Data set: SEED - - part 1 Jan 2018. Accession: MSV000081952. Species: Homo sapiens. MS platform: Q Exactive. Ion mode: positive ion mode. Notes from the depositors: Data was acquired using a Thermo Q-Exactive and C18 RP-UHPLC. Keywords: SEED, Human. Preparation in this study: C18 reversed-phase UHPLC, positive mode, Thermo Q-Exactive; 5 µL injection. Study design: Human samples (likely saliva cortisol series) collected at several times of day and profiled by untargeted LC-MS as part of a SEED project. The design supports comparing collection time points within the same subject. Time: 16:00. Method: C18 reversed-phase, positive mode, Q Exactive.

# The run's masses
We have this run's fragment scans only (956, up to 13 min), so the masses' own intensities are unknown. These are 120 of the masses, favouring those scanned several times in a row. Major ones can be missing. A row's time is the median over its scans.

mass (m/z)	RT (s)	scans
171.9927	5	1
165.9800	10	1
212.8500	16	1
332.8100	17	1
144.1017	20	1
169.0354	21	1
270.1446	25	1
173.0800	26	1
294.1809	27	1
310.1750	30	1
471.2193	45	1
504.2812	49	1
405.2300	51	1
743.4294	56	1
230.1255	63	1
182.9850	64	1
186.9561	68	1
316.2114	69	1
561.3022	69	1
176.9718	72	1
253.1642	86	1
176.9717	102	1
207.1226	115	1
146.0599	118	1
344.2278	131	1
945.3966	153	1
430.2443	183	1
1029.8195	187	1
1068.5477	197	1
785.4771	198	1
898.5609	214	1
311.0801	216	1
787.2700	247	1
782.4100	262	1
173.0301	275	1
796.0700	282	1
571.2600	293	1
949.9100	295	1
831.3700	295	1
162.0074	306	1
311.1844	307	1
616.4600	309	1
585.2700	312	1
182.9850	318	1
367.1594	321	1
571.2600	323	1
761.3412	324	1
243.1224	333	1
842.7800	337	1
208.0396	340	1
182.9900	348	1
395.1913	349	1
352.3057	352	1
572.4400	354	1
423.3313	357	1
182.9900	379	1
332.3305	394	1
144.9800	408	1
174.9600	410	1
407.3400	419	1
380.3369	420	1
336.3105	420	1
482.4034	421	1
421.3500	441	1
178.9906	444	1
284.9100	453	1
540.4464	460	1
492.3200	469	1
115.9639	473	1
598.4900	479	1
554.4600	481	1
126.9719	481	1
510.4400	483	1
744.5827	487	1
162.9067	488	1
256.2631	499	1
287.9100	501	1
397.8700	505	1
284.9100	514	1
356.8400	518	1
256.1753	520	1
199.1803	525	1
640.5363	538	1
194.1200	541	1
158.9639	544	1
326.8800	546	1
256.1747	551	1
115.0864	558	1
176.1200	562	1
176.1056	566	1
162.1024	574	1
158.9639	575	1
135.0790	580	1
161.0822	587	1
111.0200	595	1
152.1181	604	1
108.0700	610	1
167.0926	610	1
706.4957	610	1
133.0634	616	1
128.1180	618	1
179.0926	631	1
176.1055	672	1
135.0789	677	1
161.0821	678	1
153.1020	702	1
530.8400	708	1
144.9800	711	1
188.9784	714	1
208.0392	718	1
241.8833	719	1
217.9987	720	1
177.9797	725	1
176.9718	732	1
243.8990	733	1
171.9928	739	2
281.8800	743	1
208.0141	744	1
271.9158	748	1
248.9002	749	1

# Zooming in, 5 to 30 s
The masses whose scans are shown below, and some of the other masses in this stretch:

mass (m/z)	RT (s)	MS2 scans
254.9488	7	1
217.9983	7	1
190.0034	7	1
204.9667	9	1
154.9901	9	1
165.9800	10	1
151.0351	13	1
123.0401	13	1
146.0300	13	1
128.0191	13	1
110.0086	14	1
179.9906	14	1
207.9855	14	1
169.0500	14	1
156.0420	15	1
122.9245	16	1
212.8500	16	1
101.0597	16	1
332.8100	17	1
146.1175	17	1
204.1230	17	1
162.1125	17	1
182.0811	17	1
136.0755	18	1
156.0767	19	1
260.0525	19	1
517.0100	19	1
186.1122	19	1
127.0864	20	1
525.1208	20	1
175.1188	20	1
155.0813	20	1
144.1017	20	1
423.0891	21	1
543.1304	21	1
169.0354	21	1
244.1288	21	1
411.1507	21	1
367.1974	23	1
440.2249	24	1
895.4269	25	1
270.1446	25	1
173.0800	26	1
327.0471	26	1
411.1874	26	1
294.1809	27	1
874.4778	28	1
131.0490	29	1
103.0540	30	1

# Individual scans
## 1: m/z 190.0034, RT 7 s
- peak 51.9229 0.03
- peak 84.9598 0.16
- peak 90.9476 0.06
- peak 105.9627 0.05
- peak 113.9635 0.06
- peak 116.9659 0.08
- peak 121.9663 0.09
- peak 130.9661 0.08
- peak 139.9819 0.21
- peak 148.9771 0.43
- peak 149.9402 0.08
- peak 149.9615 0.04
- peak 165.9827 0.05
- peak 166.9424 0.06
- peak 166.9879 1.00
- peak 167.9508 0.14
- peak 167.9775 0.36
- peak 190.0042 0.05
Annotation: Likely inorganic or metal-containing ion.

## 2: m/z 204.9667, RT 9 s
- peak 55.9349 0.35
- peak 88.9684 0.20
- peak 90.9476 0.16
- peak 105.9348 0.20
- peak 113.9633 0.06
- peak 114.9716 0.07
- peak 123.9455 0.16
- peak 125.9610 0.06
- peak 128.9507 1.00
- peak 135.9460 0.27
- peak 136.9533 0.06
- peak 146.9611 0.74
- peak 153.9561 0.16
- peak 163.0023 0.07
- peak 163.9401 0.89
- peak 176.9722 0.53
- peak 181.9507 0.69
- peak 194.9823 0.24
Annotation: Likely inorganic or metal-containing ion.

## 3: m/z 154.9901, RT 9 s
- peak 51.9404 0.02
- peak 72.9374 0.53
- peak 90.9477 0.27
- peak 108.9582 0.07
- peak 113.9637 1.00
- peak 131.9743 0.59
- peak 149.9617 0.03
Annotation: Likely inorganic or metal-containing ion.

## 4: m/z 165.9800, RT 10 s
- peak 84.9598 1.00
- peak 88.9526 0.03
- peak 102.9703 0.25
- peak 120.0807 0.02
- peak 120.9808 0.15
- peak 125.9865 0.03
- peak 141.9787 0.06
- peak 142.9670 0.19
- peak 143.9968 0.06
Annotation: Likely inorganic or metal-containing ion.

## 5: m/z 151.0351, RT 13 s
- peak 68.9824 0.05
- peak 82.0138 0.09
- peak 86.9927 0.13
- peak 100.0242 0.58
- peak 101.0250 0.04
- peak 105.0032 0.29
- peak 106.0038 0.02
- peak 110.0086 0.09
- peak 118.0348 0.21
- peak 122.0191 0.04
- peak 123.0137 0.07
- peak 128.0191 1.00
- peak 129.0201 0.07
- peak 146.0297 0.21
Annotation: Probably not a sample metabolite as such: magnesium adduct ion, MgC5H7N2O2+.

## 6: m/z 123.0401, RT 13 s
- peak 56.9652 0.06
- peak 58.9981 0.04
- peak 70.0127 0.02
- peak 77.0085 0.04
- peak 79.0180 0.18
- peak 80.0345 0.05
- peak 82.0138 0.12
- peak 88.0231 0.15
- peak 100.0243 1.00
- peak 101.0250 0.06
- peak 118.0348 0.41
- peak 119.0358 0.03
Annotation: Probably not a sample metabolite as such: magnesium adduct ion, MgC4H7N2O+.

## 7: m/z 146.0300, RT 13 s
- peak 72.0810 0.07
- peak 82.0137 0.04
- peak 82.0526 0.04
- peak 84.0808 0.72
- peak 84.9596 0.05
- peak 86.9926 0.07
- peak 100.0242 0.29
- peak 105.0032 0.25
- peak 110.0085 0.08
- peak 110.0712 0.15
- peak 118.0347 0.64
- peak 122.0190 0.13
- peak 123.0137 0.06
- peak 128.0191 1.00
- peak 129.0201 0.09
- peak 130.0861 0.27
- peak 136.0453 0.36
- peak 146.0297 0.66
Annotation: Probably not a sample metabolite as such: magnesium adduct ion, MgC3H8NO4+.

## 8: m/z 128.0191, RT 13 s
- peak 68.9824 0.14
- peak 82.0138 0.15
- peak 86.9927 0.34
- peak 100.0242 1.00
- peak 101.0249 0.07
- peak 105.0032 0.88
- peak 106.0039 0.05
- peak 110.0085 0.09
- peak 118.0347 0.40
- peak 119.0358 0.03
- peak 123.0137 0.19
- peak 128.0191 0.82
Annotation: Probably not a sample metabolite as such: magnesium adduct ion, MgC3H6NO3+.

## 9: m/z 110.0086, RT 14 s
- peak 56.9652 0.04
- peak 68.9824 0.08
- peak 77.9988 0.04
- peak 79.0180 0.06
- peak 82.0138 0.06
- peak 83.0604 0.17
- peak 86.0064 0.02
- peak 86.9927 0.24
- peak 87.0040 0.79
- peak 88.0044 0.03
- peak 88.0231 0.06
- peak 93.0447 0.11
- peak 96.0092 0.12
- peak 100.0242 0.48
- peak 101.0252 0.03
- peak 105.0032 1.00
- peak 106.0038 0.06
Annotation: Probably not a sample metabolite as such: magnesium adduct ion, MgC3H4NO2+.

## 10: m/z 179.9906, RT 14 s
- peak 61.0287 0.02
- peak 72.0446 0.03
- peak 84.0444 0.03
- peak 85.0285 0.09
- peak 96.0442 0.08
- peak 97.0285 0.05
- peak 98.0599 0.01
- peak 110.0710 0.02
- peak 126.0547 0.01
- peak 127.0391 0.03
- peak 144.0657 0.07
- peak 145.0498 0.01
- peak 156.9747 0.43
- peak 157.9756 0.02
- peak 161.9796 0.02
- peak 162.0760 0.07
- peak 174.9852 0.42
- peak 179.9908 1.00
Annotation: No annotation.

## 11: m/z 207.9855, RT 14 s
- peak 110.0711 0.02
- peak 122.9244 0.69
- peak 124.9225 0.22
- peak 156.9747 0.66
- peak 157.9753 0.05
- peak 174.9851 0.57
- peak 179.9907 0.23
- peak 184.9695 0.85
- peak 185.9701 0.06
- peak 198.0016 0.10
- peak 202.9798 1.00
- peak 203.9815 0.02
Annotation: Likely inorganic or metal-containing ion.

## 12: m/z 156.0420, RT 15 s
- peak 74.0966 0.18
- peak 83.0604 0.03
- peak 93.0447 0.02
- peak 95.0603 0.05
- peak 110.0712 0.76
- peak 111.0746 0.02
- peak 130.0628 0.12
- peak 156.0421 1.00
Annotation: No annotation.

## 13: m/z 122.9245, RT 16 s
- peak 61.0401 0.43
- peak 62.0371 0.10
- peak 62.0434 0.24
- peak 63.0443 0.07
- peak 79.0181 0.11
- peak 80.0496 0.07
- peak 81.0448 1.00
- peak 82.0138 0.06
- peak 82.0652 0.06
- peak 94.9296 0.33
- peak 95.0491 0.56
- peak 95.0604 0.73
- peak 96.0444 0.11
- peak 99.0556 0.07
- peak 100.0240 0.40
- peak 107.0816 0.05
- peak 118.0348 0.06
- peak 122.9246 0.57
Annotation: Losses from the precursor: CO to 94.9296.

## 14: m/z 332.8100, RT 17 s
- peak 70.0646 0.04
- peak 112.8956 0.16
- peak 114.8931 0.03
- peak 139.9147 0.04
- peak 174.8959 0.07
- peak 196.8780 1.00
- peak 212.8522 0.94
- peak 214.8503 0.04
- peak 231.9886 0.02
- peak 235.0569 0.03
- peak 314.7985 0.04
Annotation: Likely inorganic or metal-containing ion.

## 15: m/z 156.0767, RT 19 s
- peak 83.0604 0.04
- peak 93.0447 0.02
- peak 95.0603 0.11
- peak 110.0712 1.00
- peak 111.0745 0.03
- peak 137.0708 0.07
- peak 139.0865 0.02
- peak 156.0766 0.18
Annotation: Likely histidine, NC(Cc1c[nH]cn1)C(=O)O (C6H9N3O2, [M+H]+). Likely class: Carboxylic acids and derivatives.
Fragment ions:
- m/z 83.0604 C4H7N2+ (*Cc1c[nH]cn1)
- m/z 95.0603 C5H7N2+
- m/z 110.0712 C5H8N3+ histidine immonium
- m/z 156.0766 precursor
Structure candidates for C6H9N3O2 [M+H]+, most likely first:
- histidine, NC(Cc1c[nH]cn1)C(=O)O: 0.83
- none of these: 0.17

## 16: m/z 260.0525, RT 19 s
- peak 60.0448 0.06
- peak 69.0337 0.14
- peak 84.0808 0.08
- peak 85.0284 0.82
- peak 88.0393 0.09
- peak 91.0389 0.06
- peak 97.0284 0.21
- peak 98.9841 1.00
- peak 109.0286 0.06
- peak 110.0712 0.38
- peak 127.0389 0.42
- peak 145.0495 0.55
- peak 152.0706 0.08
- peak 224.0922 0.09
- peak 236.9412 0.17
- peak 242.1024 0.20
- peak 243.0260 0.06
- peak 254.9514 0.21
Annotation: Ion formula probably C6H15NO8P+.
Fragment ions:
- m/z 60.0448 C2H6NO+
- m/z 69.0337 C4H5O+
- m/z 84.0808 C5H10N+
- m/z 85.0284 C4H5O2+
- m/z 88.0393 C3H6NO2+
- m/z 91.0389 C3H7O3+
- m/z 97.0284 C5H5O2+
- m/z 98.9841 H4O4P+
- m/z 109.0286 C6H5O2+
- m/z 127.0389 C6H7O3+
- m/z 243.0260 C6H12O8P+

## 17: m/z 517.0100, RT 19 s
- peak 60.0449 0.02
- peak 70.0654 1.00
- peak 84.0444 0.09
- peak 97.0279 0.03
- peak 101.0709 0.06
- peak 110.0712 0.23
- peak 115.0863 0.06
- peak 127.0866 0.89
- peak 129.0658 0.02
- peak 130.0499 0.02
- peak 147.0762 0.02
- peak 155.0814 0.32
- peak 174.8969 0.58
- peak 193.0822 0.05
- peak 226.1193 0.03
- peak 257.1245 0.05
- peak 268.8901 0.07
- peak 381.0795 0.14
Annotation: Low-mass fragments fit 115.0863 C5H11N2O+, 101.0709 C4H9N2O+, 84.0444 C4H6NO+, 70.0654 C4H8N+. Possible markers: 70.0654 (proline immonium).

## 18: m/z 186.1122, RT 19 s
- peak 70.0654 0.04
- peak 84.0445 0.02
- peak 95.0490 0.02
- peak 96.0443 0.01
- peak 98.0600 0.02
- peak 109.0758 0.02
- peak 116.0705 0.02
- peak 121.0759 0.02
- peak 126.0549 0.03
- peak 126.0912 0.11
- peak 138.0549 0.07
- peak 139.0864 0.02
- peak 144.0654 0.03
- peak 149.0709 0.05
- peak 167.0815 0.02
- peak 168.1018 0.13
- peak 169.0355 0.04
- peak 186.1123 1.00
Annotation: Likely formula C9H15NO3 ([M+H]+, ion C9H16NO3+).
Fragment ions:
- m/z 70.0654 C4H8N+
- m/z 84.0445 C4H6NO+
- m/z 95.0490 C6H7O+
- m/z 96.0443 C5H6NO+
- m/z 98.0600 C5H8NO+
- m/z 116.0705 C5H10NO2+
- m/z 126.0549 C6H8NO2+
- m/z 126.0912 C7H12NO+
- m/z 138.0549 C7H8NO2+
- m/z 144.0654 C6H10NO3+
- m/z 168.1018 C9H14NO2+
- m/z 186.1123 precursor
Structure candidates for C9H15NO3 [M+H]+, most likely first:
- Ecgonine, CN1C2CCC1C(C(=O)O)C(O)C2: 0.07
- CCCNC1=C(O)C(=O)CC1CO: 0.05
- Otonecine, CN1CC=C(CO)C(=O)C(O)CC1: 0.03
- none of these: 0.85

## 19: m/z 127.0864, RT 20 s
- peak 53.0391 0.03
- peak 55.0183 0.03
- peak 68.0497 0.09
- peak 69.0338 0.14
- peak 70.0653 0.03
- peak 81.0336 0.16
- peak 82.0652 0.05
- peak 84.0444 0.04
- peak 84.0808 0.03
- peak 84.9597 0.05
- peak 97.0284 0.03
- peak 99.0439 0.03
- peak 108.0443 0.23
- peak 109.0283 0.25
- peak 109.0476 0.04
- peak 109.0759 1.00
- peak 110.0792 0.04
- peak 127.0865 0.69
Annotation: Likely formula C6H10N2O ([M+H]+, ion C6H11N2O+).
Fragment ions:
- m/z 68.0497 C4H6N+
- m/z 69.0338 C4H5O+
- m/z 81.0336 C5H5O+
- m/z 82.0652 C5H8N+
- m/z 84.0444 C4H6NO+
- m/z 109.0759 C6H9N2+
- m/z 127.0865 precursor

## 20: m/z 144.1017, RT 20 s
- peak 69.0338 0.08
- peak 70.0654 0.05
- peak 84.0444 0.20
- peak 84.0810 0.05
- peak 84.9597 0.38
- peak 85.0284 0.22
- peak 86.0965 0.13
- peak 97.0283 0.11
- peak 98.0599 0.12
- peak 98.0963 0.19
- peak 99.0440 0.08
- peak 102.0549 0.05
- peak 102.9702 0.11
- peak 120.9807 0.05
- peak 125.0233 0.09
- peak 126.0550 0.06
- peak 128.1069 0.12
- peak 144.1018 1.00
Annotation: Ion formula C7H14NO2+; adduct and structure open.
Fragment ions:
- m/z 69.0338 C4H5O+
- m/z 70.0654 C4H8N+
- m/z 84.0444 C4H6NO+
- m/z 84.0810 C5H10N+
- m/z 85.0284 C4H5O2+
- m/z 86.0965 C5H12N+
- m/z 98.0599 C5H8NO+
- m/z 98.0963 C6H12N+
- m/z 99.0440 C5H7O2+
- m/z 102.0549 C4H8NO2+
- m/z 144.1018 precursor

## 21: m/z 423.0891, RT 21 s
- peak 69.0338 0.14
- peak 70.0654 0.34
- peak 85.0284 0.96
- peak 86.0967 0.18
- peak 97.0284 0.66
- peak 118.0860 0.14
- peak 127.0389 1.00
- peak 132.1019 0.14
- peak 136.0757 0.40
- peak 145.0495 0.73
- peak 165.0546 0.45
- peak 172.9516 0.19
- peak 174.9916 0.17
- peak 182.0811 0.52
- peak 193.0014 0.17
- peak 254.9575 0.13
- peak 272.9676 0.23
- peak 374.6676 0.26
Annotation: Low-mass fragments fit 118.0860 C5H12NO2+, 86.0967 C5H12N+, 85.0284 C4H5O2+, 70.0654 C4H8N+, 69.0338 C4H5O+. Possible markers: 86.0967 (leucine or isoleucine immonium), 70.0654 (proline immonium).

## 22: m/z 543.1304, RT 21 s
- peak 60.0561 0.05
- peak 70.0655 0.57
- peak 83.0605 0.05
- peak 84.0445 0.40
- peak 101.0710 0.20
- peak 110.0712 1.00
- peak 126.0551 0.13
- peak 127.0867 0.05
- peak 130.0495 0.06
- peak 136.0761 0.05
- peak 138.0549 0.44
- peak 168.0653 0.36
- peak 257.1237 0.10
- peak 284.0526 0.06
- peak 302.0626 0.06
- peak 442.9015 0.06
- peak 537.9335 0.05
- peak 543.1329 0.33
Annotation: Low-mass fragments fit 136.0761 C8H10NO+, 130.0495 C5H8NO3+, 126.0551 C6H8NO2+, 101.0710 C4H9N2O+, 84.0445 C4H6NO+, 70.0655 C4H8N+. Possible markers: 84.0445 (glutamate or glutamine fragment), 70.0655 (proline immonium).

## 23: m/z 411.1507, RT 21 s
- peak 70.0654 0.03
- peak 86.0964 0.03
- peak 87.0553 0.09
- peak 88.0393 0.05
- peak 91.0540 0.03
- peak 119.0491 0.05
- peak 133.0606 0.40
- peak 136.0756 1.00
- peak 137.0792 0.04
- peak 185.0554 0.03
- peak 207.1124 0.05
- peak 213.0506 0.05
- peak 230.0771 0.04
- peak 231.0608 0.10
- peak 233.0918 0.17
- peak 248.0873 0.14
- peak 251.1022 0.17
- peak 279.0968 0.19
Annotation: Tentatively Tyr-Asp-Asn, NC(=O)CC(NC(=O)C(CC(=O)O)NC(=O)C(N)Cc1ccc(O)cc1)C(=O)O or a related isomer (C17H22N4O8, [M+H]+).
Fragment ions:
- m/z 87.0553 C3H7N2O+
- m/z 88.0393 C3H6NO2+
- m/z 119.0491 C8H7O+
- m/z 133.0606 C4H9N2O3+
- m/z 136.0756 C8H10NO+
- m/z 207.1124 C11H15N2O2+
- m/z 213.0506 C8H9N2O5+
- m/z 230.0771 C8H12N3O5+
- m/z 231.0608 C8H11N2O6+
- m/z 233.0918 C12H13N2O3+
- m/z 248.0873 C8H14N3O6+
- m/z 251.1022 C12H15N2O4+
- m/z 279.0968 C13H15N2O5+

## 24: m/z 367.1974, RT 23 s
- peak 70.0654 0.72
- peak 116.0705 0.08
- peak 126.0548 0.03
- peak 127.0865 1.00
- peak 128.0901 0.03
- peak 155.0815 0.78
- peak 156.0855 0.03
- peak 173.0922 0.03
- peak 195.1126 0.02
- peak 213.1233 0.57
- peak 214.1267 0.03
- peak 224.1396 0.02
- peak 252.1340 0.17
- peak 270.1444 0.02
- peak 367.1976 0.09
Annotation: Tentatively NCC(=O)N1CCCC1C(=O)N1CCCC1C(=O)N1CCCC1C(=O)O or a related isomer (C17H26N4O5, [M+H]+). Likely class: Polypeptides.
Fragment ions:
- m/z 70.0654 C4H8N+
- m/z 116.0705 C5H10NO2+
- m/z 127.0865 C6H11N2O+
- m/z 155.0815 C7H11N2O2+
- m/z 213.1233 C10H17N2O3+
- m/z 252.1340 C12H18N3O3+
- m/z 367.1976 precursor

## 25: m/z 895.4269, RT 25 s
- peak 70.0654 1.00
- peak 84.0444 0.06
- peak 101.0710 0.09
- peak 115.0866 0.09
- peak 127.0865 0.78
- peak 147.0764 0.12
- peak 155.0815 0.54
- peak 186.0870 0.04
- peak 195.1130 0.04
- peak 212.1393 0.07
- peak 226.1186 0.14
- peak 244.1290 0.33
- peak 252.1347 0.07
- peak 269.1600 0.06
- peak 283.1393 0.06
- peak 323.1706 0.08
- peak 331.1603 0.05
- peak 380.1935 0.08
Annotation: Ion formula probably C37H59N12O14+.
Fragment ions:
- m/z 70.0654 C4H8N+
- m/z 84.0444 C4H6NO+
- m/z 101.0710 C4H9N2O+
- m/z 115.0866 C5H11N2O+
- m/z 127.0865 C6H11N2O+
- m/z 147.0764 C5H11N2O3+
- m/z 155.0815 C7H11N2O2+
- m/z 186.0870 C7H12N3O3+
- m/z 195.1130 C10H15N2O2+
- m/z 212.1393 C10H18N3O2+
- m/z 226.1186 C10H16N3O3+
- m/z 244.1290 C10H18N3O4+
- m/z 252.1347 C12H18N3O3+

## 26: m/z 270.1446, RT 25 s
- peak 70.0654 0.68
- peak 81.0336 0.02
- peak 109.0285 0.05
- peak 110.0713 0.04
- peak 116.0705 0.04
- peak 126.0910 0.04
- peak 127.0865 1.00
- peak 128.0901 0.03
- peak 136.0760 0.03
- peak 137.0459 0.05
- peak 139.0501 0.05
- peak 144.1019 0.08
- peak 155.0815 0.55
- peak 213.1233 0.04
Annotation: [M+H]+ of C12H19N3O4; probably Gly-Pro-Pro, NCC(=O)N1CCCC1C(=O)N1CCCC1C(=O)O or a near isomer. Likely class: Polypeptides.
Fragment ions:
- m/z 70.0654 C4H8N+
- m/z 109.0285 C6H5O2+
- m/z 110.0713 C5H8N3+
- m/z 126.0910 C7H12NO+
- m/z 127.0865 C6H11N2O+
- m/z 139.0501 C6H7N2O2+
- m/z 144.1019 C7H14NO2+
- m/z 155.0815 C7H11N2O2+

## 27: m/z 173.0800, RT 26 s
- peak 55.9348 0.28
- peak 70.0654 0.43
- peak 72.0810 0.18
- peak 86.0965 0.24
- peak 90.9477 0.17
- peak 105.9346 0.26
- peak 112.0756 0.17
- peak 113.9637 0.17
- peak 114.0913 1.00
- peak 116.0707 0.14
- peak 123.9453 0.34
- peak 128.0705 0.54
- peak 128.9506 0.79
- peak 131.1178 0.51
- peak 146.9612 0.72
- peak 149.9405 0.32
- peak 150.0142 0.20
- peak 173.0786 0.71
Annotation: Low-mass fragments fit 116.0707 C5H10NO2+, 70.0654 C4H8N+. Possible markers: 70.0654 (proline immonium).

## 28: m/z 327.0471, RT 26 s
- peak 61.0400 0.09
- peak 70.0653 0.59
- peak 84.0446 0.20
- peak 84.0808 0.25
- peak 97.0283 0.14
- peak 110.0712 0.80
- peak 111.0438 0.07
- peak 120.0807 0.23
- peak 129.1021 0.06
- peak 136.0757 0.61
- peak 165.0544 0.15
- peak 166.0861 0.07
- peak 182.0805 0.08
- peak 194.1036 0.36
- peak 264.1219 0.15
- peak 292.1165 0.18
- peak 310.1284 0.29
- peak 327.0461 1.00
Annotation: Low-mass fragments fit 120.0807 C8H10N+, 84.0808 C5H10N+, 84.0446 C4H6NO+, 70.0653 C4H8N+. Possible markers: 120.0807 (phenylalanine immonium), 84.0808 (lysine or pipecolate immonium), 84.0446 (glutamate or glutamine fragment).

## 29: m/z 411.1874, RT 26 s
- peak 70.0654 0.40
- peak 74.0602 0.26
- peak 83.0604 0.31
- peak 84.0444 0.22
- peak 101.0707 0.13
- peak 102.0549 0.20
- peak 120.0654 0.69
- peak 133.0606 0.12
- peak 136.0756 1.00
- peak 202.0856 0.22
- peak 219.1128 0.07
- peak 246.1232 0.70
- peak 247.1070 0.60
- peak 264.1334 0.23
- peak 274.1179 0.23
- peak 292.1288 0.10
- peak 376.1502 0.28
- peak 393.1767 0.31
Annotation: Tentatively Gln-Tyr-Thr, CC(O)C(NC(=O)C(Cc1ccc(O)cc1)NC(=O)C(N)CCC(N)=O)C(=O)O or a related isomer (C18H26N4O7, [M+H]+).
Fragment ions:
- m/z 70.0654 C4H8N+
- m/z 74.0602 C3H8NO+
- m/z 83.0604 C4H7N2+
- m/z 84.0444 C4H6NO+
- m/z 101.0707 C4H9N2O+
- m/z 102.0549 C4H8NO2+
- m/z 120.0654 C4H10NO3+
- m/z 133.0606 C4H9N2O3+
- m/z 136.0756 C8H10NO+
- m/z 202.0856 C12H12NO2+
- m/z 219.1128 C12H15N2O2+
- m/z 246.1232 C13H16N3O2+
- m/z 247.1070 C13H15N2O3+
- m/z 264.1334 C13H18N3O3+
- m/z 274.1179 C14H16N3O3+
- m/z 292.1288 C14H18N3O4+
- m/z 376.1502 C18H22N3O6+
- m/z 393.1767 C18H25N4O6+

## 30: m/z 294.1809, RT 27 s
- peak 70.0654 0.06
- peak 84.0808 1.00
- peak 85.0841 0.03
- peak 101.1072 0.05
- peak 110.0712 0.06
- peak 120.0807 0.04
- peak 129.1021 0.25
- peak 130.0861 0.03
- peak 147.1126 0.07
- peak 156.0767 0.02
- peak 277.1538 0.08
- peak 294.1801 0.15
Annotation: Tentatively Lysylphenylalanine, NCCCCC(N)C(=O)NC(Cc1ccccc1)C(=O)O or a related isomer (C15H23N3O3, [M+H]+). Likely class: Carboxylic acids and derivatives.
Fragment ions:
- m/z 70.0654 C4H8N+
- m/z 84.0808 C5H10N+
- m/z 101.1072 C5H13N2+
- m/z 110.0712 C5H8N3+
- m/z 129.1021 C6H13N2O+
- m/z 147.1126 C6H15N2O2+
- m/z 277.1538 C15H21N2O3+
- m/z 294.1801 precursor

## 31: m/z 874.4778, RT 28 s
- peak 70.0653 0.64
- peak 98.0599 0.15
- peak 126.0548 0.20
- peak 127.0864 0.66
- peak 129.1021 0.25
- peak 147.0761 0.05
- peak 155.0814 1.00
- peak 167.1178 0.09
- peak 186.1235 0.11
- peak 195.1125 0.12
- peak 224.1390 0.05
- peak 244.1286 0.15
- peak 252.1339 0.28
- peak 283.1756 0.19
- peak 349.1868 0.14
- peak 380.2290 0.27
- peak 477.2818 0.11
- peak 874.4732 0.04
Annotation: Likely formula C40H63N11O11 ([M+H]+, ion C40H64N11O11+). Likely class: Polypeptides.
Fragment ions:
- m/z 70.0653 C4H8N+
- m/z 98.0599 C5H8NO+
- m/z 126.0548 C6H8NO2+
- m/z 127.0864 C6H11N2O+
- m/z 129.1021 C6H13N2O+
- m/z 147.0761 C5H11N2O3+
- m/z 155.0814 C7H11N2O2+
- m/z 167.1178 C9H15N2O+
- m/z 186.1235 C8H16N3O2+
- m/z 195.1125 C10H15N2O2+
- m/z 224.1390 C11H18N3O2+
- m/z 244.1286 C10H18N3O4+
- m/z 252.1339 C12H18N3O3+
- m/z 874.4732 precursor
Structure candidates for C40H63N11O11 [M+H]+, most likely first:
- NCCCCC(NC(=O)CNC(=O)C1CCCN1C(=O)C1CCCN1C(=O)C1CCCN1C(=O)C1CCCN1C(=O)CN)C(=O)N1CCCC1C(=O)NC(CCC(N)=O)C(=O)O (in silico): 0.14
- none of these: 0.86

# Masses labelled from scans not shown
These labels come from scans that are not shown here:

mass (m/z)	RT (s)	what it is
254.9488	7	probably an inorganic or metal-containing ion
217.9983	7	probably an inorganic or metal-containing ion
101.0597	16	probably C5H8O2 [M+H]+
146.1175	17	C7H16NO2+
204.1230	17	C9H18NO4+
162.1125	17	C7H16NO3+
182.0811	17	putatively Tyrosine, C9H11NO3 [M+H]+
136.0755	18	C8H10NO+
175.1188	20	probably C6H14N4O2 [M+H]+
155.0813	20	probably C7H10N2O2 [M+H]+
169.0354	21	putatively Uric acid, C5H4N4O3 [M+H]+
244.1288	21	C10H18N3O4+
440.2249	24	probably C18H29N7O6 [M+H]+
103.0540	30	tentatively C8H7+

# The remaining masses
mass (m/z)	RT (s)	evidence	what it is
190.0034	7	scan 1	probably an inorganic or metal-containing ion
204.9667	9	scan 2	probably an inorganic or metal-containing ion
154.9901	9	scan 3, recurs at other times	probably an inorganic or metal-containing ion (perhaps background, or a peak's tail)
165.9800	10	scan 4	probably an inorganic or metal-containing ion
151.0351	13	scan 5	probably a magnesium adduct ion
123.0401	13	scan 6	probably a magnesium adduct ion
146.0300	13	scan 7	probably a magnesium adduct ion
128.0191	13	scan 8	probably a magnesium adduct ion
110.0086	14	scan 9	probably a magnesium adduct ion
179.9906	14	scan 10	no label
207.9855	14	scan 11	probably an inorganic or metal-containing ion
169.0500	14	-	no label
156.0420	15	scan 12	no label
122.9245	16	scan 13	no label
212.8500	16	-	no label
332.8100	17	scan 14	probably an inorganic or metal-containing ion
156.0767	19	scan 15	likely histidine, C6H9N3O2 [M+H]+
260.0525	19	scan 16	tentatively C6H15NO8P+
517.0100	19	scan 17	no label
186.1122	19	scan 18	probably C9H15NO3 [M+H]+
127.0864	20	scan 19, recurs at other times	probably C6H10N2O [M+H]+ (perhaps background, or a peak's tail)
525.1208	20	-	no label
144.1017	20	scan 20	C7H14NO2+
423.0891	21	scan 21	no label
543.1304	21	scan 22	no label
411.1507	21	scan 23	tentatively Tyr-Asp-Asn or an isomer, C17H22N4O8 [M+H]+
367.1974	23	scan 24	tentatively NCC(=O)N1CCCC1C(=O)N1CCCC1C(=O)N1CCCC1C(=O)O or an isomer, C17H26N4O5 [M+H]+
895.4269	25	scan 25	tentatively C37H59N12O14+
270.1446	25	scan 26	likely Gly-Pro-Pro or an isomer, C12H19N3O4 [M+H]+
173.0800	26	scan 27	no label
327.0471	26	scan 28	no label
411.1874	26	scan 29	tentatively Gln-Tyr-Thr or an isomer, C18H26N4O7 [M+H]+
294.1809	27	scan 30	tentatively Lysylphenylalanine or an isomer, C15H23N3O3 [M+H]+
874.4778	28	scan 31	probably C40H63N11O11 [M+H]+
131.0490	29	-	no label